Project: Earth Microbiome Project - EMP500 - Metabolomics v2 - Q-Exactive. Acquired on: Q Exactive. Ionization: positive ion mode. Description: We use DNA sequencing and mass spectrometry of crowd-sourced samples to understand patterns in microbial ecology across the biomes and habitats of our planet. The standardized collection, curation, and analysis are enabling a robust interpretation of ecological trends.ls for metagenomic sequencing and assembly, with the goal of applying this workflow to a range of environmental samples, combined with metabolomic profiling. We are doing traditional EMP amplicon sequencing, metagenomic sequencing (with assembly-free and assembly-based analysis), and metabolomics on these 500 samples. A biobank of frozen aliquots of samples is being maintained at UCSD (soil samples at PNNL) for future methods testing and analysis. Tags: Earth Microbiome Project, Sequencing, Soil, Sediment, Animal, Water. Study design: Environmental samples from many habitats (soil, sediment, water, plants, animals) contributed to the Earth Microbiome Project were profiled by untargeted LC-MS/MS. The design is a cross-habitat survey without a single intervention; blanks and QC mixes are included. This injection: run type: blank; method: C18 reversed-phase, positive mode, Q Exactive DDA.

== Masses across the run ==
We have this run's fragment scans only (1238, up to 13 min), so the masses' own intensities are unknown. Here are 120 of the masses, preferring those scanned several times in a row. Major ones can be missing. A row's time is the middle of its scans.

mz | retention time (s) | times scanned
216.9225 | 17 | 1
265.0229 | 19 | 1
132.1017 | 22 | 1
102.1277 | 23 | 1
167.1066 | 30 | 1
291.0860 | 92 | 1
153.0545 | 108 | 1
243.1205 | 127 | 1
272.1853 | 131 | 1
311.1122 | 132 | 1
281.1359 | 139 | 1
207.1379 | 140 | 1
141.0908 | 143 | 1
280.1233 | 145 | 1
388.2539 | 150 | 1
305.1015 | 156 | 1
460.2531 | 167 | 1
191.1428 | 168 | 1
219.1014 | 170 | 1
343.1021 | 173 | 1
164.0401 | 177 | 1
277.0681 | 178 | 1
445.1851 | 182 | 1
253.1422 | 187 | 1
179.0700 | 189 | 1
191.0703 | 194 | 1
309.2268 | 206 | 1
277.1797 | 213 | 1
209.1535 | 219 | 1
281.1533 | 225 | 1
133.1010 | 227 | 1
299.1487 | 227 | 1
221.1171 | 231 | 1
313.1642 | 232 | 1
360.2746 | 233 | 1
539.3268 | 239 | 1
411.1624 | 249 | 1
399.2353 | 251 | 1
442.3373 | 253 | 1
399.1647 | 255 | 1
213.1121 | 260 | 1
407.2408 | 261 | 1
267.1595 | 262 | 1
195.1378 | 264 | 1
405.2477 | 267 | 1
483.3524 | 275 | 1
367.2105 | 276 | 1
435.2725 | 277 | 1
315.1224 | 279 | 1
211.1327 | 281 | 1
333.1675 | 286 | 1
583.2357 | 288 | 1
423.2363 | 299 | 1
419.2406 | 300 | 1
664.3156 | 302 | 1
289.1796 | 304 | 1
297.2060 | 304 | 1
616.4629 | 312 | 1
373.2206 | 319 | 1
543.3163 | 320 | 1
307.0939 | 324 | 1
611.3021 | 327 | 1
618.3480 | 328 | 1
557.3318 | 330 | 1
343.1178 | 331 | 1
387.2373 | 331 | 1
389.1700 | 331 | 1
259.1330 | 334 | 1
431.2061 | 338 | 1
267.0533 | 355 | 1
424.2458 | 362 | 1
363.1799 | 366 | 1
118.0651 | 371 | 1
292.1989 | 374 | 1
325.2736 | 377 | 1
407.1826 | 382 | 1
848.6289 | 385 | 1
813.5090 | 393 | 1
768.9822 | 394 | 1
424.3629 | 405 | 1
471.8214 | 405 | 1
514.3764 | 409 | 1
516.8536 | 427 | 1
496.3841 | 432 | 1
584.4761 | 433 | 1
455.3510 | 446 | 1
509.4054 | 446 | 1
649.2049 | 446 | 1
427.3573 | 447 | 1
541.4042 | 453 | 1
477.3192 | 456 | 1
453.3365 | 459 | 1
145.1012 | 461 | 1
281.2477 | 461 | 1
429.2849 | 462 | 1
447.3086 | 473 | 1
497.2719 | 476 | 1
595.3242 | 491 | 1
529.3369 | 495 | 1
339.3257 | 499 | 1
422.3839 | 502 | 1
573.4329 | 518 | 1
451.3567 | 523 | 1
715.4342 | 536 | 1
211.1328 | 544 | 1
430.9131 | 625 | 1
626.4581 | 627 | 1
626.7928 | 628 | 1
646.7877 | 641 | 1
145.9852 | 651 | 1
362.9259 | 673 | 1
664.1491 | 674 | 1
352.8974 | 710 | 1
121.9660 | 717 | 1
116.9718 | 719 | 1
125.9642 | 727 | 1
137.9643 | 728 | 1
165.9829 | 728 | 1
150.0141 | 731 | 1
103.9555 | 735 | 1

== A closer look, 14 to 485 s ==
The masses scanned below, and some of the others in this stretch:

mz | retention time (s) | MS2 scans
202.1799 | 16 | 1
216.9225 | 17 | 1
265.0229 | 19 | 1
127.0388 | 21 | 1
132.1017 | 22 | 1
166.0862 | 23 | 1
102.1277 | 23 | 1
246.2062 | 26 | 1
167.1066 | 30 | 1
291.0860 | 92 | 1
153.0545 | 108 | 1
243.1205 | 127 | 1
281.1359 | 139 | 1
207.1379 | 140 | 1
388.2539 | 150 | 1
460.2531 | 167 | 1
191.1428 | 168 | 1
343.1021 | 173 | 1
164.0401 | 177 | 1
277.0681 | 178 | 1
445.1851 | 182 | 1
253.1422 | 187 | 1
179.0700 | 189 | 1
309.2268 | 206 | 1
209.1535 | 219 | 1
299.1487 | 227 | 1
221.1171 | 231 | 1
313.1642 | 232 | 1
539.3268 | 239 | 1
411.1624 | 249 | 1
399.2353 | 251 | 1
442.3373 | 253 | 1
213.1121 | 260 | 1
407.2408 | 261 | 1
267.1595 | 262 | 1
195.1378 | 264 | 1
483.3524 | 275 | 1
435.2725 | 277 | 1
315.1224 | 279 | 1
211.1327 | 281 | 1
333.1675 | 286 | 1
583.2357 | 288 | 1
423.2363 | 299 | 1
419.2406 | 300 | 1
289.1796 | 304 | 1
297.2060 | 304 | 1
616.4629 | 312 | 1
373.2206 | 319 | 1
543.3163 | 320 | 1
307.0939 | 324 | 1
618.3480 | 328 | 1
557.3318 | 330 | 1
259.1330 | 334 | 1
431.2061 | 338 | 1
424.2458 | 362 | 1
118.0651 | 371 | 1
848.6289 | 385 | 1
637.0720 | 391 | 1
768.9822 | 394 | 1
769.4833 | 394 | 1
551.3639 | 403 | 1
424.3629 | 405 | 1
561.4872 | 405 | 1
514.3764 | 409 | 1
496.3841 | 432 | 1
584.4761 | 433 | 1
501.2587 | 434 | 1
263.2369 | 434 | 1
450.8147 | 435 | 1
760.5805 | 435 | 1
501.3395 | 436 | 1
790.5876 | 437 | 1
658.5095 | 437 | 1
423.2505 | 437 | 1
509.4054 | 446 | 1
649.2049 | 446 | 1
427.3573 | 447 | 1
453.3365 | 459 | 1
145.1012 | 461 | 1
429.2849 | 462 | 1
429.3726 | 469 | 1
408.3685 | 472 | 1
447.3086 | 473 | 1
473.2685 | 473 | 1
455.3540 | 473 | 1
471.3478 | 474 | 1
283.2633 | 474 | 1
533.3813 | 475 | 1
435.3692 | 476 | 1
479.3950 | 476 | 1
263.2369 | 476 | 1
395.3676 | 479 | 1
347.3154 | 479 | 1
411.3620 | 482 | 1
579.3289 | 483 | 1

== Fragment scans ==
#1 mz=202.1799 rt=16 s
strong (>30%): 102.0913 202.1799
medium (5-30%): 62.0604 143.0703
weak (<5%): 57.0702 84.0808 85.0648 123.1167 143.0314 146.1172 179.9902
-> Neutral formula C11H23NO2 ([M+H]+); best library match 4-Hydroxy-1-(2-hydroxyethyl)-2,2,6,6-tetramethylpiperidine, SMILES CC1(C)CC(O)CC(C)(C)N1CCO.
Assigned peaks:
- m/z 202.1799 C11H24NO2+ (precursor)
- m/z 146.1172 C7H16NO2+ (C4H8 lost)
- m/z 123.1167 C9H15+
- m/z 102.0913 C5H12NO+
- m/z 85.0648 C5H9O+
- m/z 84.0808 C5H10N+ tetrahydropyridinium (piperidine type)
- m/z 62.0604 C2H8NO+

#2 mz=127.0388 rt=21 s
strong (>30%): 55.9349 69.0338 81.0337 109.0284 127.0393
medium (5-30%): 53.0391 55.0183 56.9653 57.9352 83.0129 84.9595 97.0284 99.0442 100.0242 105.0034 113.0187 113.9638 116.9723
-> Ion formula C6H7O3+; adduct and structure open.
Assigned peaks:
- m/z 127.0393 C6H7O3+ (precursor)
- m/z 109.0284 C6H5O2+ (H2O lost)
- m/z 99.0442 C5H7O2+ (CO lost)
- m/z 97.0284 C5H5O2+ (CH2O lost)
- m/z 83.0129 C4H3O2+ (C2H4O lost)
- m/z 81.0337 C5H5O+ (CH2O2 lost)
- m/z 69.0338 C4H5O+ (C2H2O2 lost)
- m/z 55.0183 C3H3O+ (C3H4O2 lost)
- m/z 53.0391 C4H5+ (C2H2O3 lost)

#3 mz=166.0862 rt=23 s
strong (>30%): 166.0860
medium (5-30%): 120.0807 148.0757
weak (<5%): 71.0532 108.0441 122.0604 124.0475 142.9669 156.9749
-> C9H12NO2+; most likely C9H11NO2 as [M+H]+. No structure assigned.
Assigned peaks:
- m/z 166.0860 C9H12NO2+ (precursor)
- m/z 148.0757 C9H10NO+ (H2O lost)
- m/z 122.0604 C7H8NO+ (C2H4O lost)
- m/z 120.0807 C8H10N+ (CH2O2 lost)
- m/z 108.0441 C6H6NO+ (C3H6O lost)
Candidates for C9H11NO2 [M+H]+, with the chance of each:
- Atrolactamide, CC(O)(C(N)=O)c1ccccc1, p=0.10
- not listed, p=0.90

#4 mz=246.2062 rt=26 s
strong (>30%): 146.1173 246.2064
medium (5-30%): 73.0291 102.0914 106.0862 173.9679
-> Ion formula C13H28NO3+; adduct and structure open.
Assigned peaks:
- m/z 246.2064 C13H28NO3+ (precursor)
- m/z 146.1173 C7H16NO2+
- m/z 106.0862 C4H12NO2+
- m/z 102.0914 C5H12NO+
- m/z 73.0291 C3H5O2+

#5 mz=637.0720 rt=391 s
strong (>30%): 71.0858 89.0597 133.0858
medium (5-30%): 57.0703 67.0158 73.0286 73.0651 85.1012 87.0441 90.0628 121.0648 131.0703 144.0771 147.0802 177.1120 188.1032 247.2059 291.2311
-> Small ions: 144.0771 C5H10N3O2+, 133.0858 C6H13O3+, 131.0703 C6H11O3+, 121.0648 C8H9O+, 89.0597 C4H9O2+, 87.0441 C4H7O2+, 85.1012 C6H13+, 73.0651 C4H9O+, 73.0286 C3H5O2+, 71.0858 C5H11+, 57.0703 C4H9+. Commonly read as 133.0858 (polyethylene glycol unit), 89.0597 (polyethylene glycol unit), though other structures fit.

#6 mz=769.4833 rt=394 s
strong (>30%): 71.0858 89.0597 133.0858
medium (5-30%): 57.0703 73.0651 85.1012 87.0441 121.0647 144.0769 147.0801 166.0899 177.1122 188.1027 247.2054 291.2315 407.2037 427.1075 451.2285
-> Best ion formula, uncertain: C36H65N8O10+. The call may need more than this one scan.
Assigned peaks:
- m/z 291.2315 C19H31O2+
- m/z 247.2054 C17H27O+
- m/z 188.1027 C7H14N3O3+
- m/z 147.0801 C10H11O+
- m/z 144.0769 C5H10N3O2+
- m/z 121.0647 C8H9O+
- m/z 87.0441 C4H7O2+
- m/z 85.1012 C6H13+
- m/z 73.0651 C4H9O+
- m/z 71.0858 C5H11+
- m/z 57.0703 C4H9+

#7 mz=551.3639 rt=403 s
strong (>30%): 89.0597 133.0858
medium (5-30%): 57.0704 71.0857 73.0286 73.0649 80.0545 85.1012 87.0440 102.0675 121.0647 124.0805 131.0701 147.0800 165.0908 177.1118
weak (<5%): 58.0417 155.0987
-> Small ions: 147.0800 C10H11O+, 133.0858 C6H13O3+, 131.0701 C6H11O3+, 121.0647 C8H9O+, 89.0597 C4H9O2+, 87.0440 C4H7O2+, 85.1012 C6H13+, 73.0649 C4H9O+, 73.0286 C3H5O2+, 71.0857 C5H11+, 57.0704 C4H9+. Commonly read as 133.0858 (polyethylene glycol unit), 89.0597 (polyethylene glycol unit), though other structures fit.

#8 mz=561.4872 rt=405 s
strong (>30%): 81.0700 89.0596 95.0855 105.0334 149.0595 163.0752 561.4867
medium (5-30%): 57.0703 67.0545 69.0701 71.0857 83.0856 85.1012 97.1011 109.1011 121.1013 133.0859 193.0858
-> Best ion formula, uncertain: C36H65O4+.
Assigned peaks:
- m/z 561.4867 C36H65O4+ (precursor)
- m/z 193.0858 C11H13O3+
- m/z 163.0752 C10H11O2+
- m/z 149.0595 C9H9O2+
- m/z 121.1013 C9H13+
- m/z 109.1011 C8H13+
- m/z 105.0334 C7H5O+
- m/z 97.1011 C7H13+
- m/z 95.0855 C7H11+
- m/z 85.1012 C6H13+
- m/z 83.0856 C6H11+
- m/z 81.0700 C6H9+
- m/z 71.0857 C5H11+
- m/z 69.0701 C5H9+
- m/z 67.0545 C5H7+
- m/z 57.0703 C4H9+

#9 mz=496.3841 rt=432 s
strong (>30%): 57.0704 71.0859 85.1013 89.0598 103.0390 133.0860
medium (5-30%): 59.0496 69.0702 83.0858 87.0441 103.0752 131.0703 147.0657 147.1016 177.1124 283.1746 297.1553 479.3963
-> Tentatively CCCCCCCCCCCCCOCCOCCOCCOCCOCCOCC(=O)O or a related isomer (C25H50O8, [M+NH4]+). Class: Carboxylic acids and derivatives.
Assigned peaks:
- m/z 297.1553 C12H25O8+
- m/z 283.1746 C12H27O7+
- m/z 177.1124 C8H17O4+
- m/z 147.1016 C7H15O3+
- m/z 147.0657 C6H11O4+
- m/z 133.0860 C6H13O3+
- m/z 131.0703 C6H11O3+
- m/z 103.0752 C5H11O2+
- m/z 103.0390 C4H7O3+
- m/z 89.0598 C4H9O2+
- m/z 87.0441 C4H7O2+
- m/z 85.1013 C6H13+
- m/z 83.0858 C6H11+
- m/z 71.0859 C5H11+
- m/z 69.0702 C5H9+
- m/z 59.0496 C3H7O+
- m/z 57.0704 C4H9+

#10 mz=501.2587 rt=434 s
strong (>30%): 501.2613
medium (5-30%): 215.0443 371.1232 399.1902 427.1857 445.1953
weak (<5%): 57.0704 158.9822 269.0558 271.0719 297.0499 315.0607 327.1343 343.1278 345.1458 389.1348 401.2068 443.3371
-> Losses from the precursor: C4H8 to 445.1953. Tentative formulas, best first: C27H37N2O7+ 0.21.

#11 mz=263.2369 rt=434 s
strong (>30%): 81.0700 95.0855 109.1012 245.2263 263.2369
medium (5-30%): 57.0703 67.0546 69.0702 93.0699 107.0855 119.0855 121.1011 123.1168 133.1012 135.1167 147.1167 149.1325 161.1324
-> Ion formula C18H31O+; adduct and structure open. Class: Fatty Acyls.
Assigned peaks:
- m/z 263.2369 C18H31O+ (precursor)
- m/z 245.2263 C18H29+ (H2O lost)
- m/z 161.1324 C12H17+
- m/z 149.1325 C11H17+
- m/z 147.1167 C11H15+
- m/z 135.1167 C10H15+
- m/z 133.1012 C10H13+
- m/z 123.1168 C9H15+
- m/z 121.1011 C9H13+
- m/z 119.0855 C9H11+
- m/z 109.1012 C8H13+
- m/z 107.0855 C8H11+
- m/z 95.0855 C7H11+
- m/z 93.0699 C7H9+
- m/z 81.0700 C6H9+
- m/z 69.0702 C5H9+
- m/z 67.0546 C5H7+
- m/z 57.0703 C4H9+

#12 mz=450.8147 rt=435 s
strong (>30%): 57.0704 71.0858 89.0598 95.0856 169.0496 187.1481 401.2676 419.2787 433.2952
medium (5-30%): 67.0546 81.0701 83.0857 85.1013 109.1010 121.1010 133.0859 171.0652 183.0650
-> Small ions: 171.0652 C8H11O4+, 169.0496 C8H9O4+, 133.0859 C6H13O3+, 121.1010 C9H13+, 109.1010 C8H13+, 95.0856 C7H11+, 89.0598 C4H9O2+, 85.1013 C6H13+, 83.0857 C6H11+, 81.0701 C6H9+, 71.0858 C5H11+, 67.0546 C5H7+, 57.0704 C4H9+. Commonly read as 133.0859 (polyethylene glycol unit), 89.0598 (polyethylene glycol unit), though other structures fit.

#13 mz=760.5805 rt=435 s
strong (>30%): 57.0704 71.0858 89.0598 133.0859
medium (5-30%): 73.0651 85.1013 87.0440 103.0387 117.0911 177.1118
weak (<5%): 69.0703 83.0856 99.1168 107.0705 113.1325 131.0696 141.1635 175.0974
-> Tentatively CCCCCCCCCCCCCCOCCOCCOCCOCCOCCOCCOCCOCCOCCOCCOCCOCCO or a related isomer (C38H78O13, [M+NH4]+). Class: Organooxygen compounds.
Assigned peaks:
- m/z 177.1118 C8H17O4+
- m/z 133.0859 C6H13O3+
- m/z 117.0911 C6H13O2+
- m/z 107.0705 C4H11O3+
- m/z 103.0387 C4H7O3+
- m/z 89.0598 C4H9O2+
- m/z 87.0440 C4H7O2+
- m/z 85.1013 C6H13+
- m/z 73.0651 C4H9O+
- m/z 71.0858 C5H11+
- m/z 69.0703 C5H9+
- m/z 57.0704 C4H9+

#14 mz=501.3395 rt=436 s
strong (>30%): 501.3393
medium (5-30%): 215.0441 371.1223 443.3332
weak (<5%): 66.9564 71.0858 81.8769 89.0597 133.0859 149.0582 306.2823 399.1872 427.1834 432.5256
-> Appears at about the same time as scan 9, and the two masses fit one molecule, C25H50O8, as [M+NH4]+ there and [M+Na]+ here. So this ion is probably C25H50NaO8+.

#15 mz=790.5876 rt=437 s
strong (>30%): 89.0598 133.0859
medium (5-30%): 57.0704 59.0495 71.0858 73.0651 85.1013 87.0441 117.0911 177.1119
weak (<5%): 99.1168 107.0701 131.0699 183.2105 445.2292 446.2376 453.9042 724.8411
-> C39H84NO14+; most likely C39H80O14 as [M+NH4]+. No structure assigned. Class: Organooxygen compounds.
Assigned peaks:
- m/z 183.2105 C13H27+
- m/z 177.1119 C8H17O4+
- m/z 133.0859 C6H13O3+
- m/z 117.0911 C6H13O2+
- m/z 99.1168 C7H15+
- m/z 89.0598 C4H9O2+
- m/z 87.0441 C4H7O2+
- m/z 85.1013 C6H13+
- m/z 73.0651 C4H9O+
- m/z 71.0858 C5H11+
- m/z 59.0495 C3H7O+
- m/z 57.0704 C4H9+
Candidates for C39H80O14 [M+NH4]+, with the chance of each:
- CCCCCCCCCCCCCOCCOCCOCCOCCOCCOCCOCCOCCOCCOCCOCCOCCOCCO, p=0.26
- CC(C)CCCCCCCCCCOCCOCCOCCOCCOCCOCCOCCOCCOCCOCCOCCOCCOCCO, p=0.05
- not listed, p=0.69

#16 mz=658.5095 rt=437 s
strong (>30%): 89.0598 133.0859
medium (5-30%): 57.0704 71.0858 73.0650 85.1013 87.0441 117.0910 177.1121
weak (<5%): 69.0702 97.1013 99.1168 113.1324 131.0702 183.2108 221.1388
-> Tentatively C13-Alcohol-10-ethoxylate, CCCCCCCCCCCCCOCCOCCOCCOCCOCCOCCOCCOCCOCCOCCO or a related isomer (C33H68O11, [M+NH4]+). Class: Organooxygen compounds.
Assigned peaks:
- m/z 177.1121 C8H17O4+
- m/z 133.0859 C6H13O3+
- m/z 117.0910 C6H13O2+
- m/z 89.0598 C4H9O2+
- m/z 87.0441 C4H7O2+
- m/z 85.1013 C6H13+
- m/z 73.0650 C4H9O+
- m/z 71.0858 C5H11+
- m/z 57.0704 C4H9+
Candidates for C33H68O11 [M+NH4]+, with the chance of each:
- C13-Alcohol-10-ethoxylate, CCCCCCCCCCCCCOCCOCCOCCOCCOCCOCCOCCOCCOCCOCCO, p=0.38
- CC(C)CCCCCCCCCCOCCOCCOCCOCCOCCOCCOCCOCCOCCOCCO, p=0.04
- not listed, p=0.58

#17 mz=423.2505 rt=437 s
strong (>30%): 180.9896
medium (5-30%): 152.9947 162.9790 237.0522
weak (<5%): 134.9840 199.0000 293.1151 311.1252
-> Tentatively dibutyl 2-dibutoxyphosphorylbutanedioate, CCCCOC(=O)CC(C(=O)OCCCC)P(=O)(OCCCC)OCCCC (C20H39O7P, [M+H]+). Class: Organic phosphonic acids and derivatives.
Assigned peaks:
- m/z 237.0522 C8H14O6P+
- m/z 199.0000 C4H8O7P+
- m/z 180.9896 C4H6O6P+
- m/z 162.9790 C4H4O5P+
- m/z 152.9947 C3H6O5P+
- m/z 134.9840 C3H4O4P+
Candidates for C20H39O7P [M+H]+, with the chance of each:
- dibutyl 2-dibutoxyphosphorylbutanedioate, CCCCOC(=O)CC(C(=O)OCCCC)P(=O)(OCCCC)OCCCC, p=0.63
- not listed, p=0.37

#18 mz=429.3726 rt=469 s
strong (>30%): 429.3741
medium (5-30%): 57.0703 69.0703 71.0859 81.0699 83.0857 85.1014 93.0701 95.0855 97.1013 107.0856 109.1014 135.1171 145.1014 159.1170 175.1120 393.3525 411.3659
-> Tentatively CCC(CCC(C)C1CCC2C3C(=O)C=C4CC(O)CCC4(C)C3CCC12C)C(C)C or a related isomer (C29H48O2, [M+H]+). Class: Steroids and steroid derivatives.
Assigned peaks:
- m/z 429.3741 C29H49O2+ (precursor)
- m/z 393.3525 C29H45+ (2 H2O lost)
- m/z 175.1120 C12H15O+
- m/z 159.1170 C12H15+
- m/z 145.1014 C11H13+
- m/z 135.1171 C10H15+
- m/z 109.1014 C8H13+
- m/z 107.0856 C8H11+
- m/z 97.1013 C7H13+
- m/z 95.0855 C7H11+
- m/z 93.0701 C7H9+
- m/z 85.1014 C6H13+
- m/z 83.0857 C6H11+
- m/z 81.0699 C6H9+
- m/z 71.0859 C5H11+
- m/z 69.0703 C5H9+
- m/z 57.0703 C4H9+
Candidates for C29H48O2 [M+H]+, with the chance of each:
- CCC(CCC(C)C1CCC2C3C(=O)C=C4CC(O)CCC4(C)C3CCC12C)C(C)C, p=0.28
- Stigmastane-3,6-dione, CCC(CCC(C)C1CCC2C3CC(=O)C4CC(=O)CCC4(C)C3CCC12C)C(C)C, p=0.08
- CCC(CCC(C)C1CCC2C3C(C=O)=C4CC(O)CCC4(C)C3CCC12C)C(C)C, p=0.04
- CCC(CCC(C)C1CCC2C3C(=O)C(=O)C4CCCCC4(C)C3CCC12C)C(C)C, p=0.03
- not listed, p=0.57

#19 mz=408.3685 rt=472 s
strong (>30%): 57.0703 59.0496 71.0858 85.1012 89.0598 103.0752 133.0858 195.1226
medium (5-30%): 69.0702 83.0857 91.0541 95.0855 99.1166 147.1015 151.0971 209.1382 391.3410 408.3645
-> Tentatively 1-[2-[2-[2-(2-methoxyethoxy)ethoxy]ethoxy]ethoxy]tridecane, CCCCCCCCCCCCCOCCOCCOCCOCCOC or a related isomer (C22H46O5, [M+NH4]+). Class: Organooxygen compounds.
Assigned peaks:
- m/z 408.3645 C22H50NO5+ (precursor)
- m/z 391.3410 C22H47O5+ (NH3 lost)
- m/z 209.1382 C9H21O5+
- m/z 195.1226 C8H19O5+
- m/z 151.0971 C6H15O4+
- m/z 147.1015 C7H15O3+
- m/z 103.0752 C5H11O2+
- m/z 99.1166 C7H15+
- m/z 95.0855 C7H11+
- m/z 91.0541 C7H7+
- m/z 85.1012 C6H13+
- m/z 83.0857 C6H11+
- m/z 71.0858 C5H11+
- m/z 69.0702 C5H9+
- m/z 59.0496 C3H7O+
- m/z 57.0703 C4H9+

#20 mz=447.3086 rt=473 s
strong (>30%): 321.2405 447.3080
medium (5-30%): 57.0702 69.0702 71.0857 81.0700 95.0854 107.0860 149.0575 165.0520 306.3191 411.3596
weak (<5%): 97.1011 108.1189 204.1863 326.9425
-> C25H44NaO5+; most likely C25H44O5 as [M+Na]+. No structure assigned. This scan alone may not settle the call.
Assigned peaks:
- m/z 447.3080 C25H44NaO5+ (precursor)
- m/z 321.2405 C18H34NaO3+
- m/z 165.0520 C7H10NaO3+
- m/z 149.0575 C7H10NaO2+
- m/z 107.0860 C8H11+
- m/z 97.1011 C7H13+
- m/z 95.0854 C7H11+
- m/z 81.0700 C6H9+
- m/z 71.0857 C5H11+
- m/z 69.0702 C5H9+
- m/z 57.0702 C4H9+

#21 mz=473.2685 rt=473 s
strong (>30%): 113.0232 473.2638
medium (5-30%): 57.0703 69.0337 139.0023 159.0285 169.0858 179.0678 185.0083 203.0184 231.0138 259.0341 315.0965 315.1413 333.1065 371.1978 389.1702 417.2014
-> Small ions: 113.0232 C5H5O3+, 69.0337 C4H5O+, 57.0703 C4H9+.

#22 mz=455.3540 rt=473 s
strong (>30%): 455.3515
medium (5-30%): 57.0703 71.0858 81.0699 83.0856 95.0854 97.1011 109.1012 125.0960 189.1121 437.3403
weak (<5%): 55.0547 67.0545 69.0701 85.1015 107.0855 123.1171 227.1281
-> Small ions: 125.0960 C8H13O+, 123.1171 C9H15+, 109.1012 C8H13+, 107.0855 C8H11+, 97.1011 C7H13+, 95.0854 C7H11+, 85.1015 C6H13+, 83.0856 C6H11+, 81.0699 C6H9+, 71.0858 C5H11+, 69.0701 C5H9+, 67.0545 C5H7+, 57.0703 C4H9+, 55.0547 C4H7+. Tentative formulas, best first: C27H51O3S+ 0.10.

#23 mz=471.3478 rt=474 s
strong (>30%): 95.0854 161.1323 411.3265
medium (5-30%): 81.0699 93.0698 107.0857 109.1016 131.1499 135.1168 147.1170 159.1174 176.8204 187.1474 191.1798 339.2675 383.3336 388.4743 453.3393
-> Best ion formula, uncertain: C30H47O4+.
Assigned peaks:
- m/z 411.3265 C28H43O2+ (C2H4O2 lost)
- m/z 339.2675 C24H35O+
- m/z 191.1798 C14H23+
- m/z 187.1474 C14H19+
- m/z 161.1323 C12H17+
- m/z 159.1174 C12H15+
- m/z 147.1170 C11H15+
- m/z 135.1168 C10H15+
- m/z 109.1016 C8H13+
- m/z 107.0857 C8H11+
- m/z 95.0854 C7H11+
- m/z 93.0698 C7H9+
- m/z 81.0699 C6H9+

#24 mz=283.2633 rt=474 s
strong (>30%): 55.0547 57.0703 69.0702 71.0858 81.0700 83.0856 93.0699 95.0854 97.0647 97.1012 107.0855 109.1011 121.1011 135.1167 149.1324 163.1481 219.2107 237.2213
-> Ion formula C18H35O2+; adduct and structure open. Class: Fatty Acyls.
Assigned peaks:
- m/z 237.2213 C16H29O+ (C2H6O lost)
- m/z 219.2107 C16H27+
- m/z 149.1324 C11H17+
- m/z 135.1167 C10H15+
- m/z 121.1011 C9H13+
- m/z 109.1011 C8H13+
- m/z 107.0855 C8H11+
- m/z 97.1012 C7H13+
- m/z 97.0647 C6H9O+
- m/z 95.0854 C7H11+
- m/z 93.0699 C7H9+
- m/z 83.0856 C6H11+
- m/z 81.0700 C6H9+
- m/z 71.0858 C5H11+
- m/z 69.0702 C5H9+
- m/z 57.0703 C4H9+
- m/z 55.0547 C4H7+

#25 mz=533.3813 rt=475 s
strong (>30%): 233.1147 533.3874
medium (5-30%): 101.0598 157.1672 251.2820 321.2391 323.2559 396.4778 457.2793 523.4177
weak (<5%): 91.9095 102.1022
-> Best ion formula, uncertain: C30H54NaO6+.
Assigned peaks:
- m/z 323.2559 C18H36NaO3+
- m/z 321.2391 C18H34NaO3+
- m/z 233.1147 C12H18NaO3+
- m/z 101.0598 C5H9O2+

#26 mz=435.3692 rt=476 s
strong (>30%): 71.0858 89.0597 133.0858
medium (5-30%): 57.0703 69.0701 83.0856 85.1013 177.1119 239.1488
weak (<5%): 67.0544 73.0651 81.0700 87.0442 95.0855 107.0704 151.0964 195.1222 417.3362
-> Tentatively CCCCCCCCCCCCCCOCCOCCOCCOCCOCCO or a related isomer (C24H50O6, [M+H]+). Class: Organooxygen compounds.
Assigned peaks:
- m/z 239.1488 C10H23O6+
- m/z 151.0964 C6H15O4+
- m/z 87.0442 C4H7O2+
- m/z 85.1013 C6H13+
- m/z 83.0856 C6H11+
- m/z 73.0651 C4H9O+
- m/z 71.0858 C5H11+
- m/z 69.0701 C5H9+
- m/z 57.0703 C4H9+

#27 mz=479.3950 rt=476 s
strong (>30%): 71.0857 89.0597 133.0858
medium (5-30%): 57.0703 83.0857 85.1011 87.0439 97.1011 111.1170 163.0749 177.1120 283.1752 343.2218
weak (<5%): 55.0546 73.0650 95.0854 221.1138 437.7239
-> Tentatively 3,6,9,12,15,18-Hexaoxadotriacontan-1-ol, CCCCCCCCCCCCCCOCCOCCOCCOCCOCCOCCO or a related isomer (C26H54O7, [M+H]+). Class: Organooxygen compounds.
Assigned peaks:
- m/z 283.1752 C12H27O7+
- m/z 163.0749 C10H11O2+
- m/z 111.1170 C8H15+
- m/z 97.1011 C7H13+
- m/z 95.0854 C7H11+
- m/z 87.0439 C4H7O2+
- m/z 85.1011 C6H13+
- m/z 83.0857 C6H11+
- m/z 71.0857 C5H11+
- m/z 57.0703 C4H9+

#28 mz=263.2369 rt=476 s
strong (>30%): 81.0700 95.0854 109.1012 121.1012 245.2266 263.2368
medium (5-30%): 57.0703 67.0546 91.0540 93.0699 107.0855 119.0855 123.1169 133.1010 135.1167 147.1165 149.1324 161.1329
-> Ion formula C18H31O+; adduct and structure open. Class: Fatty Acyls.
Assigned peaks:
- m/z 263.2368 C18H31O+ (precursor)
- m/z 245.2266 C18H29+ (H2O lost)
- m/z 161.1329 C12H17+
- m/z 149.1324 C11H17+
- m/z 147.1165 C11H15+
- m/z 135.1167 C10H15+
- m/z 133.1010 C10H13+
- m/z 123.1169 C9H15+
- m/z 121.1012 C9H13+
- m/z 119.0855 C9H11+
- m/z 109.1012 C8H13+
- m/z 107.0855 C8H11+
- m/z 95.0854 C7H11+
- m/z 93.0699 C7H9+
- m/z 91.0540 C7H7+
- m/z 81.0700 C6H9+
- m/z 67.0546 C5H7+
- m/z 57.0703 C4H9+

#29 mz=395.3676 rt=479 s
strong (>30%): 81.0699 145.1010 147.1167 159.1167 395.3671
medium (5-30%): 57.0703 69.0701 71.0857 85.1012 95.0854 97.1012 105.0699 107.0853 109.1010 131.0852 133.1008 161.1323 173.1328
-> C29H47+; most likely C29H50O2 as [M+H-2H2O]+. No structure assigned. Class: Steroids and steroid derivatives.
Assigned peaks:
- m/z 395.3671 C29H47+ (precursor)
- m/z 173.1328 C13H17+
- m/z 161.1323 C12H17+
- m/z 159.1167 C12H15+
- m/z 147.1167 C11H15+
- m/z 145.1010 C11H13+
- m/z 133.1008 C10H13+
- m/z 131.0852 C10H11+
- m/z 109.1010 C8H13+
- m/z 107.0853 C8H11+
- m/z 105.0699 C8H9+
- m/z 97.1012 C7H13+
- m/z 95.0854 C7H11+
- m/z 85.1012 C6H13+
- m/z 81.0699 C6H9+
- m/z 71.0857 C5H11+
- m/z 69.0701 C5H9+
- m/z 57.0703 C4H9+

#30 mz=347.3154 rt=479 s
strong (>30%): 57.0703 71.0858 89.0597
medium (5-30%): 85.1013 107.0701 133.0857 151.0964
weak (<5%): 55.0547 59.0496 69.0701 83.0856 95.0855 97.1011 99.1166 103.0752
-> [M+H]+ of C20H42O4; probably 2-[2-(2-tetradecoxyethoxy)ethoxy]ethanol, CCCCCCCCCCCCCCOCCOCCOCCO or a near isomer. Class: Organooxygen compounds.
Assigned peaks:
- m/z 151.0964 C6H15O4+
- m/z 107.0701 C4H11O3+
- m/z 85.1013 C6H13+
- m/z 71.0858 C5H11+
- m/z 57.0703 C4H9+

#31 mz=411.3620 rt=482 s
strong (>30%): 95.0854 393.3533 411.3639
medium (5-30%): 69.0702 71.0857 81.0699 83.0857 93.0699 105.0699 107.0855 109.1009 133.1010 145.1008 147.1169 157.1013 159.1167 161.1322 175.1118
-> Ion formula C29H47O+; adduct and structure open. Class: Steroids and steroid derivatives.
Assigned peaks:
- m/z 411.3639 C29H47O+ (precursor)
- m/z 175.1118 C12H15O+
- m/z 161.1322 C12H17+
- m/z 159.1167 C12H15+
- m/z 157.1013 C12H13+
- m/z 147.1169 C11H15+
- m/z 145.1008 C11H13+
- m/z 133.1010 C10H13+
- m/z 109.1009 C8H13+
- m/z 107.0855 C8H11+
- m/z 105.0699 C8H9+
- m/z 95.0854 C7H11+
- m/z 93.0699 C7H9+
- m/z 83.0857 C6H11+
- m/z 81.0699 C6H9+
- m/z 71.0857 C5H11+
- m/z 69.0702 C5H9+

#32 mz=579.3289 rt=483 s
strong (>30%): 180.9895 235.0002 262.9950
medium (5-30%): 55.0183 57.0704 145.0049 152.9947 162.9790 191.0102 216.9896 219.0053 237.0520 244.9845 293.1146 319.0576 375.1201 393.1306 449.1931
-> Best ion formula, uncertain: C28H52O10P+.
Assigned peaks:
- m/z 449.1931 C20H34O9P+
- m/z 393.1306 C16H26O9P+
- m/z 293.1146 C12H22O6P+
- m/z 262.9950 C8H8O8P+
- m/z 244.9845 C8H6O7P+
- m/z 237.0520 C8H14O6P+
- m/z 235.0002 C7H8O7P+
- m/z 219.0053 C7H8O6P+
- m/z 216.9896 C7H6O6P+
- m/z 191.0102 C6H8O5P+
- m/z 180.9895 C4H6O6P+
- m/z 162.9790 C4H4O5P+
- m/z 152.9947 C3H6O5P+
- m/z 145.0049 C5H6O3P+
- m/z 57.0704 C4H9+
- m/z 55.0183 C3H3O+

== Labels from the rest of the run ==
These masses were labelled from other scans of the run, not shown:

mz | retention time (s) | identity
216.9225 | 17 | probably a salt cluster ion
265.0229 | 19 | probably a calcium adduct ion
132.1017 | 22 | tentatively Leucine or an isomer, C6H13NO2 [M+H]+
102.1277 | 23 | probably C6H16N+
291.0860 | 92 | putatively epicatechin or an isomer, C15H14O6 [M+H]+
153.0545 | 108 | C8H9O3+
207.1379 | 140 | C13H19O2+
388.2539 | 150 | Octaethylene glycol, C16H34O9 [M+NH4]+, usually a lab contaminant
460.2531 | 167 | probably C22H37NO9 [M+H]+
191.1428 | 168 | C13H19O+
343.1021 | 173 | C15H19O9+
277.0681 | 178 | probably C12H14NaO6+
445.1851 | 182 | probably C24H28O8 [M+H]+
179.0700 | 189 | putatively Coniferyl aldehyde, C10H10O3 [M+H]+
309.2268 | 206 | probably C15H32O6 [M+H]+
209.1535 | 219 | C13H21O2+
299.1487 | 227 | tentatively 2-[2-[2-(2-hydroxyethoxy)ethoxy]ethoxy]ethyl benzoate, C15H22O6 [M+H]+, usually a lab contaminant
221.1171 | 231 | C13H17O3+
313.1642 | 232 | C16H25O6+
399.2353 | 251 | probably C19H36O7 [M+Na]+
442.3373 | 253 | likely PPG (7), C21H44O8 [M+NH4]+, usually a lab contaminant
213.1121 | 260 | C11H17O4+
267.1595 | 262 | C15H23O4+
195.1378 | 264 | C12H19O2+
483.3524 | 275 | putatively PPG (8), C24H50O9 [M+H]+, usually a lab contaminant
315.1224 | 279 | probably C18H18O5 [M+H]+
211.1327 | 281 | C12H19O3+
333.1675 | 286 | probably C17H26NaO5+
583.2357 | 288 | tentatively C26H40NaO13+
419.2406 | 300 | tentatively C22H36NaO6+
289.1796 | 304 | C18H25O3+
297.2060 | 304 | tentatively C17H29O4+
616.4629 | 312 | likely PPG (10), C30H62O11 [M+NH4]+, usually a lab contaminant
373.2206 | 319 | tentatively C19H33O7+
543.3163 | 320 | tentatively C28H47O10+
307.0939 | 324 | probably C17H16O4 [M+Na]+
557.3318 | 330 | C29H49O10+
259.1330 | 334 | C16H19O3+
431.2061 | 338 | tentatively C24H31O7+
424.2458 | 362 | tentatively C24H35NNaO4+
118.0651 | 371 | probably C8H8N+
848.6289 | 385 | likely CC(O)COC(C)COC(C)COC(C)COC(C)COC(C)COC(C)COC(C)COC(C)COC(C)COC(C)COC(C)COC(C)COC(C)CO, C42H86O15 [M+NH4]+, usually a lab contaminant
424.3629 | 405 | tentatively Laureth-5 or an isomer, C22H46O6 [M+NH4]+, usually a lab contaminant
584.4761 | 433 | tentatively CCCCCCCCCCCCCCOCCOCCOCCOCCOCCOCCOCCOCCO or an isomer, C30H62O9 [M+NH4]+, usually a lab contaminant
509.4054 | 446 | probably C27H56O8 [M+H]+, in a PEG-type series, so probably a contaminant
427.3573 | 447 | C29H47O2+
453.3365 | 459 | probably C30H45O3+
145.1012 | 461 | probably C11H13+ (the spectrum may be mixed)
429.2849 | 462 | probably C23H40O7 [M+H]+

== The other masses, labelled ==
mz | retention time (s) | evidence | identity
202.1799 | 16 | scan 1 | putatively 4-Hydroxy-1-(2-hydroxyethyl)-2,2,6,6-tetramethylpiperidine, C11H23NO2 [M+H]+, usually a lab contaminant
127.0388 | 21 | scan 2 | C6H7O3+
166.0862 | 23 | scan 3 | probably C9H11NO2 [M+H]+
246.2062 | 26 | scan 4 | C13H28NO3+
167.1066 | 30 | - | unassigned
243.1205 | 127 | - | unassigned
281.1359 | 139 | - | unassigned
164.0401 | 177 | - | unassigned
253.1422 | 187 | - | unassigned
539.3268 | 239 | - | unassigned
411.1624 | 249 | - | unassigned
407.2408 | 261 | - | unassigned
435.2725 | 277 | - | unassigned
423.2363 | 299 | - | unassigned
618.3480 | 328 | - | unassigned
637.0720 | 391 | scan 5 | unassigned
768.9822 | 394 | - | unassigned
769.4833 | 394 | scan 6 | tentatively C36H65N8O10+
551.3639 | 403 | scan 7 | unassigned
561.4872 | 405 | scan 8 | tentatively C36H65O4+
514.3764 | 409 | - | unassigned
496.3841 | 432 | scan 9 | tentatively CCCCCCCCCCCCCOCCOCCOCCOCCOCCOCC(=O)O or an isomer, C25H50O8 [M+NH4]+, usually a lab contaminant
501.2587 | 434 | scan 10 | unassigned
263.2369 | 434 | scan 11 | C18H31O+
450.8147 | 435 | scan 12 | unassigned
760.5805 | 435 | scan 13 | tentatively CCCCCCCCCCCCCCOCCOCCOCCOCCOCCOCCOCCOCCOCCOCCOCCOCCO or an isomer, C38H78O13 [M+NH4]+, usually a lab contaminant
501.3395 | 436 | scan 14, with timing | probably [M+Na]+ of the molecule that gives 496.3841 (tentatively CCCCCCCCCCCCCOCCOCCOCCOCCOCCOCC(=O)O or an isomer), usually a lab contaminant
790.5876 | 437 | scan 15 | probably C39H80O14 [M+NH4]+
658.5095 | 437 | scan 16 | tentatively C13-Alcohol-10-ethoxylate or an isomer, C33H68O11 [M+NH4]+, usually a lab contaminant
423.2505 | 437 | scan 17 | tentatively dibutyl 2-dibutoxyphosphorylbutanedioate, C20H39O7P [M+H]+, usually a lab contaminant
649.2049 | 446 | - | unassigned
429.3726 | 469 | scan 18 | tentatively CCC(CCC(C)C1CCC2C3C(=O)C=C4CC(O)CCC4(C)C3CCC12C)C(C)C or an isomer, C29H48O2 [M+H]+
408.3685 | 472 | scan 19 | tentatively 1-[2-[2-[2-(2-methoxyethoxy)ethoxy]ethoxy]ethoxy]tridecane or an isomer, C22H46O5 [M+NH4]+, usually a lab contaminant
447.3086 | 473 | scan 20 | probably C25H44O5 [M+Na]+
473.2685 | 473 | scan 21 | unassigned
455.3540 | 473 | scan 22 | unassigned
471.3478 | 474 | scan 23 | tentatively C30H47O4+
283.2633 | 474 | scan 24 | C18H35O2+
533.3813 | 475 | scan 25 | tentatively C30H54NaO6+
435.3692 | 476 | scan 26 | tentatively CCCCCCCCCCCCCCOCCOCCOCCOCCOCCO or an isomer, C24H50O6 [M+H]+, usually a lab contaminant
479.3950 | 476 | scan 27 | tentatively 3,6,9,12,15,18-Hexaoxadotriacontan-1-ol or an isomer, C26H54O7 [M+H]+, usually a lab contaminant
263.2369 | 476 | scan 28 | C18H31O+
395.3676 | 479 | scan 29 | probably C29H50O2 [M+H-2H2O]+
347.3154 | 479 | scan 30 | likely 2-[2-(2-tetradecoxyethoxy)ethoxy]ethanol or an isomer, C20H42O4 [M+H]+, usually a lab contaminant
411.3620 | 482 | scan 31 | C29H47O+
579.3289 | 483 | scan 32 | tentatively C28H52O10P+

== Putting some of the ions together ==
- At 432 s, 2 masses probably come from one molecule, tentatively CCCCCCCCCCCCCOCCOCCOCCOCCOCCOCC(=O)O or an isomer (C25H50O8), usually a lab contaminant: 496.3841 [M+NH4]+ and 501.3395 [M+Na]+.